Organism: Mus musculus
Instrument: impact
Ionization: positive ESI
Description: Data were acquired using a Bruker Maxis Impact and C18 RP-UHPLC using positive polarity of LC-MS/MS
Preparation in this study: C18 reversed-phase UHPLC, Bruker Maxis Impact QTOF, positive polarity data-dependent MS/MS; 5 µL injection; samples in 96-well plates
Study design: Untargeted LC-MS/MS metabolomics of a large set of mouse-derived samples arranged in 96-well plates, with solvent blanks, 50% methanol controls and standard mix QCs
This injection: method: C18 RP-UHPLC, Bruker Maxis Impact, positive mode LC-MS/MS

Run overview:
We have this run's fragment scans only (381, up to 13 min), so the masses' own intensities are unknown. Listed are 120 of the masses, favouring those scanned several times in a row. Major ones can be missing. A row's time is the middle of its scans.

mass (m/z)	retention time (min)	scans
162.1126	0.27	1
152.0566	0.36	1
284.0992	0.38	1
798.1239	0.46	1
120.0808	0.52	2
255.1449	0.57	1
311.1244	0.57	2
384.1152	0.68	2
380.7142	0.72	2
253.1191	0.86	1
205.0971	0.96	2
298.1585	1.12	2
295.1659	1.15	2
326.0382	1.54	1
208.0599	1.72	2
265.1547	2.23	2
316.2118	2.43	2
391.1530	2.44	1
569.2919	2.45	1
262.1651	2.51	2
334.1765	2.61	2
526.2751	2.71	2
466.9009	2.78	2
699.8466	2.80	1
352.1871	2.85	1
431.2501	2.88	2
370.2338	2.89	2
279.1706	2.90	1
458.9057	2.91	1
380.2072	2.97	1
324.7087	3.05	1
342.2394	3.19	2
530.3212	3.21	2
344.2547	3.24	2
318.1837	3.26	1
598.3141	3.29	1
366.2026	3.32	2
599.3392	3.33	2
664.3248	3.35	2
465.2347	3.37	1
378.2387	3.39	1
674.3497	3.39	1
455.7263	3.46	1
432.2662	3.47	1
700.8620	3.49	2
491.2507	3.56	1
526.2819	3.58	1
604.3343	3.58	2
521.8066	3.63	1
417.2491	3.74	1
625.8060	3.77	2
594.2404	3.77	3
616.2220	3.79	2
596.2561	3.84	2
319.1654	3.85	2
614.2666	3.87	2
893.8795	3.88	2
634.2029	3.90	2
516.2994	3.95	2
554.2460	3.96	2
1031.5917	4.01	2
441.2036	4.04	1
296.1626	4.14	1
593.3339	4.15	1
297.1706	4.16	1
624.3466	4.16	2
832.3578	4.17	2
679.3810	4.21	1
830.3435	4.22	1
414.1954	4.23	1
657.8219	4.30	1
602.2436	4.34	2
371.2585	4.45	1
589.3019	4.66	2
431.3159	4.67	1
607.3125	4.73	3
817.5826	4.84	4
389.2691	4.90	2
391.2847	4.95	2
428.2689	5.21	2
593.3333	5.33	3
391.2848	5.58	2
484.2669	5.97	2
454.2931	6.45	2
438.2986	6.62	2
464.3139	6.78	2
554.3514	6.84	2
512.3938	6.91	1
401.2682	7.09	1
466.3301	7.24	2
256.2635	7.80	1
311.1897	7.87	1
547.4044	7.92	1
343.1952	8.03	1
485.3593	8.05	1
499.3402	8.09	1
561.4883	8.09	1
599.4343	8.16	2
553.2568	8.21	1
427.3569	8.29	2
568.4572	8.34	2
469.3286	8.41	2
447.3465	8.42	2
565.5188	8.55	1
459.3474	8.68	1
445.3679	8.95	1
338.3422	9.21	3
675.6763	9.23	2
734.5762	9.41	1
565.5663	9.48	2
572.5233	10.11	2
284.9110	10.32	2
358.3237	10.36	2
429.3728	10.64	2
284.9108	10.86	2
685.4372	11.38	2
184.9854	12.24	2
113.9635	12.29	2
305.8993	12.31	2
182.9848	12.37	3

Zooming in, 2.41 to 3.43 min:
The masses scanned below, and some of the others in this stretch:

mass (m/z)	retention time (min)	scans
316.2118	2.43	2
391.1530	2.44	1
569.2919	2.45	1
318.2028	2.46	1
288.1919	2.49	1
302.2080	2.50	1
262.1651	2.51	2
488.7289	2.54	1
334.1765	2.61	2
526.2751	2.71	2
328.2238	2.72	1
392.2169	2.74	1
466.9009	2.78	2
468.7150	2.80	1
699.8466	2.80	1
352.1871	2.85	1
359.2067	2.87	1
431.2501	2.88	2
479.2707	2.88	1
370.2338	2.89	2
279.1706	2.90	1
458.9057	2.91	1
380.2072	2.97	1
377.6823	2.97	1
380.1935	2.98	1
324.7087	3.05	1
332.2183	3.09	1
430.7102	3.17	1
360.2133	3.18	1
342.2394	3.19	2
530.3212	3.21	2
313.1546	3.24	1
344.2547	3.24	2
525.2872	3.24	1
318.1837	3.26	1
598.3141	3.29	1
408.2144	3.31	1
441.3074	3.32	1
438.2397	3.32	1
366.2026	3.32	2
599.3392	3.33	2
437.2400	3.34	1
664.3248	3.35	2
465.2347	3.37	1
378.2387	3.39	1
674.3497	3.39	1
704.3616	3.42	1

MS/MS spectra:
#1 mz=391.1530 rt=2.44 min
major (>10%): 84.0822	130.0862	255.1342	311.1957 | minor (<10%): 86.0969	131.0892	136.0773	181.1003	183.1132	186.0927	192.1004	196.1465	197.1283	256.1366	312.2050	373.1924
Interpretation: Mass differences fit SO3 to 311.1957. Fragments with one fitting formula: 130.0862 C6H12NO2+, 86.0969 C5H12N+.

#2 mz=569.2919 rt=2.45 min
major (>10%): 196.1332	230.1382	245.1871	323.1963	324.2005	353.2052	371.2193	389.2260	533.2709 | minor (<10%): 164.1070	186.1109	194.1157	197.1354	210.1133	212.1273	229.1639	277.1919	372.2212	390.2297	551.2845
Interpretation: Mass differences fit 2 H2O to 533.2709. Fragments with one fitting formula: 164.1070 C10H14NO+.

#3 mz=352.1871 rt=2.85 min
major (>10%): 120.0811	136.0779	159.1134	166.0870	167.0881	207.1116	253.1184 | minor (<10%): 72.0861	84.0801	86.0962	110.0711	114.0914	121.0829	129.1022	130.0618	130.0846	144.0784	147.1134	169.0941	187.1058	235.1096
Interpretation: C17H26N3O5+; most likely C17H25N3O5 as [M+H]+. No structure assigned. (p = 0.96).
Peak formulas, by exact mass: 84.0801 C5H10N+; 86.0962 C5H12N+; 110.0711 C5H8N3+; 114.0914 C6H12NO+; 120.0811 C8H10N+; 129.1022 C6H13N2O+; 130.0618 C4H8N3O2+; 147.1134 C6H15N2O2+; 159.1134 C7H15N2O2+; 166.0870 C9H12NO2+; 253.1184 C12H17N2O4+ loss of C5H9NO

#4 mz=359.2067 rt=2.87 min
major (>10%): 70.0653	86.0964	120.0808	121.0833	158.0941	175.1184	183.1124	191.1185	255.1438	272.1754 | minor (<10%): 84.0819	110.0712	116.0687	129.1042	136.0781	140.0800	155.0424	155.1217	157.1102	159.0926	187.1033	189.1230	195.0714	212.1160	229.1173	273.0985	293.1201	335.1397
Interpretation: Fragments with one fitting formula: 120.0808 C8H10N+, 86.0964 C5H12N+, 70.0653 C4H8N+. Often a marker: 120.0808 (phenylalanine immonium), 70.0653 (proline immonium); isomers are possible.

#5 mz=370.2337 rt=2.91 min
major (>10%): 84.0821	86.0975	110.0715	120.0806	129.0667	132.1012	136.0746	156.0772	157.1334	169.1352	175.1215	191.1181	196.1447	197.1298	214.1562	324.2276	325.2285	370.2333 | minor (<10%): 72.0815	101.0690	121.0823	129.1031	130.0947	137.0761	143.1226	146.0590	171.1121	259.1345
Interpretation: The ion is C18H32N3O5+. (p = 0.94).
Peak formulas, by exact mass: 72.0815 C4H10N+; 110.0715 C5H8N3+; 120.0806 C8H10N+; 129.0667 C5H9N2O2+; 129.1031 C6H13N2O+; 132.1012 C6H14NO2+; 146.0590 C9H8NO+; 156.0772 C6H10N3O2+; 157.1334 C8H17N2O+; 171.1121 C8H15N2O2+; 191.1181 C11H15N2O+; 196.1447 C10H18N3O+; 324.2276 C17H30N3O3+ loss of CH2O2; 370.2333 precursor

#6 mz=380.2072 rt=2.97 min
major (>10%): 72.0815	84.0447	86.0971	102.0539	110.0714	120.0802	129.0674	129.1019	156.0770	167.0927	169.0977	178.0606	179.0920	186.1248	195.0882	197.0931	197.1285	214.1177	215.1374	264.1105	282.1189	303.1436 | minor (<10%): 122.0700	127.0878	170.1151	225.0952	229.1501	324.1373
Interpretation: Ion formula probably C20H30NO6+.

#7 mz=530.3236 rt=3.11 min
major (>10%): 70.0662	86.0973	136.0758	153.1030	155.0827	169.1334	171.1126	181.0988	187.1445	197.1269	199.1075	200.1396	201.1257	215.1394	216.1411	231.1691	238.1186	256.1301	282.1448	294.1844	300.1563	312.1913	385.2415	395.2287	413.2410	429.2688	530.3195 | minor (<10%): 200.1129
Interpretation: Fragments with one fitting formula: 171.1126 C8H15N2O2+, 169.1334 C9H17N2O+, 136.0758 C8H10NO+. Often a marker: 136.0758 (tyrosine immonium); isomers are possible.

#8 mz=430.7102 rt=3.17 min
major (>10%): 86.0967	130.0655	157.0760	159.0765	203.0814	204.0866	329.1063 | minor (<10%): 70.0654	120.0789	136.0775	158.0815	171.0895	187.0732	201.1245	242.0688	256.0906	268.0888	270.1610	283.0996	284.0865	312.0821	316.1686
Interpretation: Fragments with one fitting formula: 159.0765 C6H11N2O3+, 157.0760 C10H9N2+, 130.0655 C9H8N+, 86.0967 C5H12N+. Often a marker: 86.0967 (leucine or isoleucine immonium); isomers are possible.

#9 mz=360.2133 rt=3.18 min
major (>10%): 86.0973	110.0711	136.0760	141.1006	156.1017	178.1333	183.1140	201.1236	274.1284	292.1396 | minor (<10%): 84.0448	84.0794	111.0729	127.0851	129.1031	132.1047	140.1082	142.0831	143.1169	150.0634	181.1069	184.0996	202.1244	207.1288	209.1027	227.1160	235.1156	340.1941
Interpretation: C16H30N3O6+; most likely C16H29N3O6 as [M+H]+. No structure assigned. (p = 0.91).
Peak formulas, by exact mass: 84.0448 C4H6NO+; 86.0973 C5H12N+; 110.0711 C5H8N3+; 129.1031 C6H13N2O+; 136.0760 C8H10NO+; 143.1169 C7H15N2O+; 156.1017 C8H14NO2+; 178.1333 C10H16N3+; 181.1069 C7H17O5+; 201.1236 C9H17N2O3+; 209.1027 C8H17O6+; 274.1284 C12H20NO6+ loss of C4H10N2

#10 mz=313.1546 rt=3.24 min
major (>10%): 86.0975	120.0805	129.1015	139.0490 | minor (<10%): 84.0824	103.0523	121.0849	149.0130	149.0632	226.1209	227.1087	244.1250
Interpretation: C18H21N2O3+; most likely C18H20N2O3 as [M+H]+. No structure assigned. This scan alone may not settle the call. (p = 0.93).
Candidates for C18H20N2O3 [M+H]+, with the chance of each: Phe-Phe, NC(Cc1ccccc1)C(=O)NC(Cc1ccccc1)C(=O)O, p=0.35; other, p=0.65
Peak formulas, by exact mass: 120.0805 C8H10N+; 129.1015 C6H13N2O+

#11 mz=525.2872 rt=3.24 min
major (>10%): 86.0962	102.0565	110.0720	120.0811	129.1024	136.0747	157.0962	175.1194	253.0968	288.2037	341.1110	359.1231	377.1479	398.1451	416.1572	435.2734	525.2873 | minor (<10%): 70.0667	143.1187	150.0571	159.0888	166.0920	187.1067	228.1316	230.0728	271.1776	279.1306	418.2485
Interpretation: Fragments with one fitting formula: 129.1024 C6H13N2O+, 120.0811 C8H10N+, 86.0962 C5H12N+. Often a marker: 120.0811 (phenylalanine immonium), 86.0962 (leucine or isoleucine immonium); isomers are possible.

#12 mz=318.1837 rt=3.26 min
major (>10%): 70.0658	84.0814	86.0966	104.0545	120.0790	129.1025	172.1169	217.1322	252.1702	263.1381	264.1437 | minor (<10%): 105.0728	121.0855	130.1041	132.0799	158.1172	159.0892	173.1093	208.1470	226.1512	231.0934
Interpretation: Fragments with one fitting formula: 158.1172 C8H16NO2+, 129.1025 C6H13N2O+, 121.0855 C5H13O3+, 86.0966 C5H12N+. Often a marker: 86.0966 (leucine or isoleucine immonium); isomers are possible.

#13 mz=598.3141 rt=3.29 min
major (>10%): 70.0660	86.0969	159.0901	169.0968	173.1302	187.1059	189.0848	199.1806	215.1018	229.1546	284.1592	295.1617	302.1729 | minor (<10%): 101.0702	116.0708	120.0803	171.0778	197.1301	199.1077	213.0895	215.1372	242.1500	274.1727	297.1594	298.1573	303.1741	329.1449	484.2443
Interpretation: Fragments with one fitting formula: 169.0968 C8H13N2O2+, 120.0803 C8H10N+, 116.0708 C5H10NO2+, 86.0969 C5H12N+. Often a marker: 86.0969 (leucine or isoleucine immonium); isomers are possible.

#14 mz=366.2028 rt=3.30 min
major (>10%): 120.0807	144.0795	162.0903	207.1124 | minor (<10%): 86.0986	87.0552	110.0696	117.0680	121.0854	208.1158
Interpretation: C18H28N3O5+; most likely C18H27N3O5 as [M+H]+. No structure assigned. (p = 1.00). Class: Polypeptides.
Candidates for C18H27N3O5 [M+H]+, with the chance of each: Ser-Phe-Leu, CC(C)CC(NC(=O)C(Cc1ccccc1)NC(=O)C(N)CO)C(=O)O, p=0.23; Ser-Phe-Ile, CCC(C)C(NC(=O)C(Cc1ccccc1)NC(=O)C(N)CO)C(=O)O, p=0.15; other, p=0.62
Peak formulas, by exact mass: 87.0552 C3H7N2O+; 120.0807 C8H10N+; 162.0903 C10H12NO+; 207.1124 C11H15N2O2+

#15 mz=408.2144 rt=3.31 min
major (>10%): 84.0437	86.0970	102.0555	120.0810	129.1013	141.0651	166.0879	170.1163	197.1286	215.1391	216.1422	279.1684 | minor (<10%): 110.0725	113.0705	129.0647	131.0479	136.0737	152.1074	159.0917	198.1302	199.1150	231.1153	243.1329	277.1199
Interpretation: Tentatively Glu-Ile-Phe, CCC(C)C(NC(=O)C(N)CCC(=O)O)C(=O)NC(Cc1ccccc1)C(=O)O or a related isomer (C20H29N3O6, [M+H]+). (p = 0.53). Class: Polypeptides.
Peak formulas, by exact mass: 84.0437 C4H6NO+; 86.0970 C5H12N+; 102.0555 C4H8NO2+; 113.0705 C5H9N2O+; 120.0810 C8H10N+; 129.1013 C6H13N2O+; 141.0651 C6H9N2O2+; 152.1074 C9H14NO+; 159.0917 C10H11N2+; 197.1286 C10H17N2O2+; 215.1391 C10H19N2O3+; 243.1329 C11H19N2O4+

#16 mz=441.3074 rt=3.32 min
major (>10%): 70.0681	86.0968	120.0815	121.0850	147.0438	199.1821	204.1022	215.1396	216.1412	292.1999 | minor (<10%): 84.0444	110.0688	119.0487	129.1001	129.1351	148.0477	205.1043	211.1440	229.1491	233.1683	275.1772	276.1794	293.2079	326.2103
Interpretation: Ion formula probably C22H41N4O5+. (p = 0.77).
Peak formulas, by exact mass: 84.0444 C4H6NO+; 86.0968 C5H12N+; 119.0487 C8H7O+; 120.0815 C8H10N+; 147.0438 C9H7O2+; 204.1022 C12H14NO2+; 211.1440 C11H19N2O2+; 215.1396 C10H19N2O3+; 293.2079 C13H29N2O5+

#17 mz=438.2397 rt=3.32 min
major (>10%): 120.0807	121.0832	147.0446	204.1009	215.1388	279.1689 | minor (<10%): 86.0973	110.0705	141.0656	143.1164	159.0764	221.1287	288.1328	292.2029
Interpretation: Tentatively Dicoumaroyl Spermidine, O=C(C=Cc1ccc(O)cc1)NCCCCNCCCNC(=O)C=Cc1ccc(O)cc1 or a related isomer (C25H31N3O4, [M+H]+). This scan alone may not settle the call. (p = 0.67).
Candidates for C25H31N3O4 [M+H]+, with the chance of each: Dicoumaroyl Spermidine, O=C(C=Cc1ccc(O)cc1)NCCCCNCCCNC(=O)C=Cc1ccc(O)cc1, p=0.34; other, p=0.66
Peak formulas, by exact mass: 86.0973 C5H12N+; 110.0705 C5H8N3+; 120.0807 C8H10N+; 141.0656 C6H9N2O2+; 147.0446 C9H7O2+; 159.0764 C6H11N2O3+; 204.1009 C12H14NO2+; 215.1388 C10H19N2O3+; 221.1287 C12H17N2O2+

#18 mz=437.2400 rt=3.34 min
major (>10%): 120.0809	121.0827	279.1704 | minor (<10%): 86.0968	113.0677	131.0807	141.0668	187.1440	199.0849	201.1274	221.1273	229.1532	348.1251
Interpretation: C21H33N4O6+; most likely C21H32N4O6 as [M+H]+. No structure assigned. (p = 0.94). Class: Polypeptides.
Peak formulas, by exact mass: 86.0968 C5H12N+; 120.0809 C8H10N+; 131.0807 C5H11N2O2+; 187.1440 C9H19N2O2+; 201.1274 C14H17O+; 279.1704 C15H23N2O3+

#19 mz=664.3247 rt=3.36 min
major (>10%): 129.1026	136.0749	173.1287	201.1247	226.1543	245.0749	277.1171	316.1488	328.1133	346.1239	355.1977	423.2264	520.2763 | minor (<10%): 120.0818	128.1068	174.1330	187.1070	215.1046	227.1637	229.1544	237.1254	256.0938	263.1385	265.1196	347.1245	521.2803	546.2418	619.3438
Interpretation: Fragments with one fitting formula: 173.1287 C8H17N2O2+, 129.1026 C6H13N2O+, 128.1068 C7H14NO+.

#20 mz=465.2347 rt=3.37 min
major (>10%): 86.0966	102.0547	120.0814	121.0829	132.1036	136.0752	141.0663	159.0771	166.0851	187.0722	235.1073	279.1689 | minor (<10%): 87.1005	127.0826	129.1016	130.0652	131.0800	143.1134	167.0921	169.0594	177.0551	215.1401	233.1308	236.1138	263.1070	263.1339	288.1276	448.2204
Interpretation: C22H33N4O7+; most likely C22H32N4O7 as [M+H]+. No structure assigned. (p = 0.89).
Peak formulas, by exact mass: 86.0966 C5H12N+; 102.0547 C4H8NO2+; 120.0814 C8H10N+; 129.1016 C6H13N2O+; 130.0652 C9H8N+; 136.0752 C8H10NO+; 141.0663 C6H9N2O2+; 159.0771 C6H11N2O3+; 166.0851 C7H10N4O+•; 177.0551 C10H9O3+; 187.0722 C7H11N2O4+; 235.1073 C12H15N2O3+; 263.1339 C9H19N4O5+

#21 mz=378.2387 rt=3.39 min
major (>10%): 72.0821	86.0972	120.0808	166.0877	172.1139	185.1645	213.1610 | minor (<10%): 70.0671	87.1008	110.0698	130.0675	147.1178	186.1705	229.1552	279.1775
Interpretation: C20H32N3O4+; most likely C20H31N3O4 as [M+H]+. No structure assigned. This scan alone may not settle the call. (p = 0.93).
Candidates for C20H31N3O4 [M+H]+, with the chance of each: Phe-Val-Ile, CCC(C)C(NC(=O)C(NC(=O)C(N)Cc1ccccc1)C(C)C)C(=O)O, p=0.05; Phe-Leu-Val, CC(C)CC(NC(=O)C(N)Cc1ccccc1)C(=O)NC(C(=O)O)C(C)C, p=0.04; Phe-Ile-Val, CCC(C)C(NC(=O)C(N)Cc1ccccc1)C(=O)NC(C(=O)O)C(C)C, p=0.04; other, p=0.87
Peak formulas, by exact mass: 86.0972 C5H12N+; 120.0808 C8H10N+; 185.1645 C10H21N2O+; 229.1552 C11H21N2O3+

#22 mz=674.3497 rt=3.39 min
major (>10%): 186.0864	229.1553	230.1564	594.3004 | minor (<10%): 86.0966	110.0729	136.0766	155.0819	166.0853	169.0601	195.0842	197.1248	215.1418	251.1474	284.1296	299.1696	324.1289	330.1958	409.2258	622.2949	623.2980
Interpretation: Fragments with one fitting formula: 155.0819 C7H11N2O2+, 86.0966 C5H12N+.

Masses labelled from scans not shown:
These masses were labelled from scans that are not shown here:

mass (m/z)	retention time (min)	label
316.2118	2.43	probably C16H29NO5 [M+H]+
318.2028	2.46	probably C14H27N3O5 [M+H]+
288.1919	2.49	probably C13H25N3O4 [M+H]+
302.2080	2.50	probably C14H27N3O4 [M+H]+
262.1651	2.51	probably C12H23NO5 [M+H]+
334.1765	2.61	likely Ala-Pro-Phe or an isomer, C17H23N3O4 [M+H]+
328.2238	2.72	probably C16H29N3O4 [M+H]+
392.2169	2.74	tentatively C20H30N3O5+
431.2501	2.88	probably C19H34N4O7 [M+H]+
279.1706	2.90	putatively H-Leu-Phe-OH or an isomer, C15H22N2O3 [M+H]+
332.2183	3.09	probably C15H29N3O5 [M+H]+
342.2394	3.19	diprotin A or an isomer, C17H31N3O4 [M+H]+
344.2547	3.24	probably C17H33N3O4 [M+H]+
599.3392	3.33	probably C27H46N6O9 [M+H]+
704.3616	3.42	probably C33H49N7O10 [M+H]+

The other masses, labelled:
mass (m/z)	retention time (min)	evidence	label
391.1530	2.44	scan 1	unknown
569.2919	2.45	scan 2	unknown
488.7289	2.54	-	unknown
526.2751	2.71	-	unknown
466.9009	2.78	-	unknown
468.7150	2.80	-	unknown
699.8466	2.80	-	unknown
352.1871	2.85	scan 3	probably C17H25N3O5 [M+H]+
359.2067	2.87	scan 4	unknown
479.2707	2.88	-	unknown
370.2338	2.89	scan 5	C18H32N3O5+
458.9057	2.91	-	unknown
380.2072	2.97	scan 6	tentatively C20H30NO6+
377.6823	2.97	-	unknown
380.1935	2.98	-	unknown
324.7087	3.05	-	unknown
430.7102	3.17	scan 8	unknown
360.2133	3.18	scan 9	probably C16H29N3O6 [M+H]+
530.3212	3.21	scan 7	unknown
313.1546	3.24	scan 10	probably C18H20N2O3 [M+H]+
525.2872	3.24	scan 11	unknown
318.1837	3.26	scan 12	unknown
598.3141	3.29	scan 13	unknown
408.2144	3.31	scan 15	tentatively Glu-Ile-Phe or an isomer, C20H29N3O6 [M+H]+
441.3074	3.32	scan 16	tentatively C22H41N4O5+
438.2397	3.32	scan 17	tentatively Dicoumaroyl Spermidine or an isomer, C25H31N3O4 [M+H]+
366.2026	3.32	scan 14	probably C18H27N3O5 [M+H]+
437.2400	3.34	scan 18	probably C21H32N4O6 [M+H]+
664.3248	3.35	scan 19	unknown
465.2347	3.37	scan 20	probably C22H32N4O7 [M+H]+
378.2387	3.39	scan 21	probably C20H31N3O4 [M+H]+
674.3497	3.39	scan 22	unknown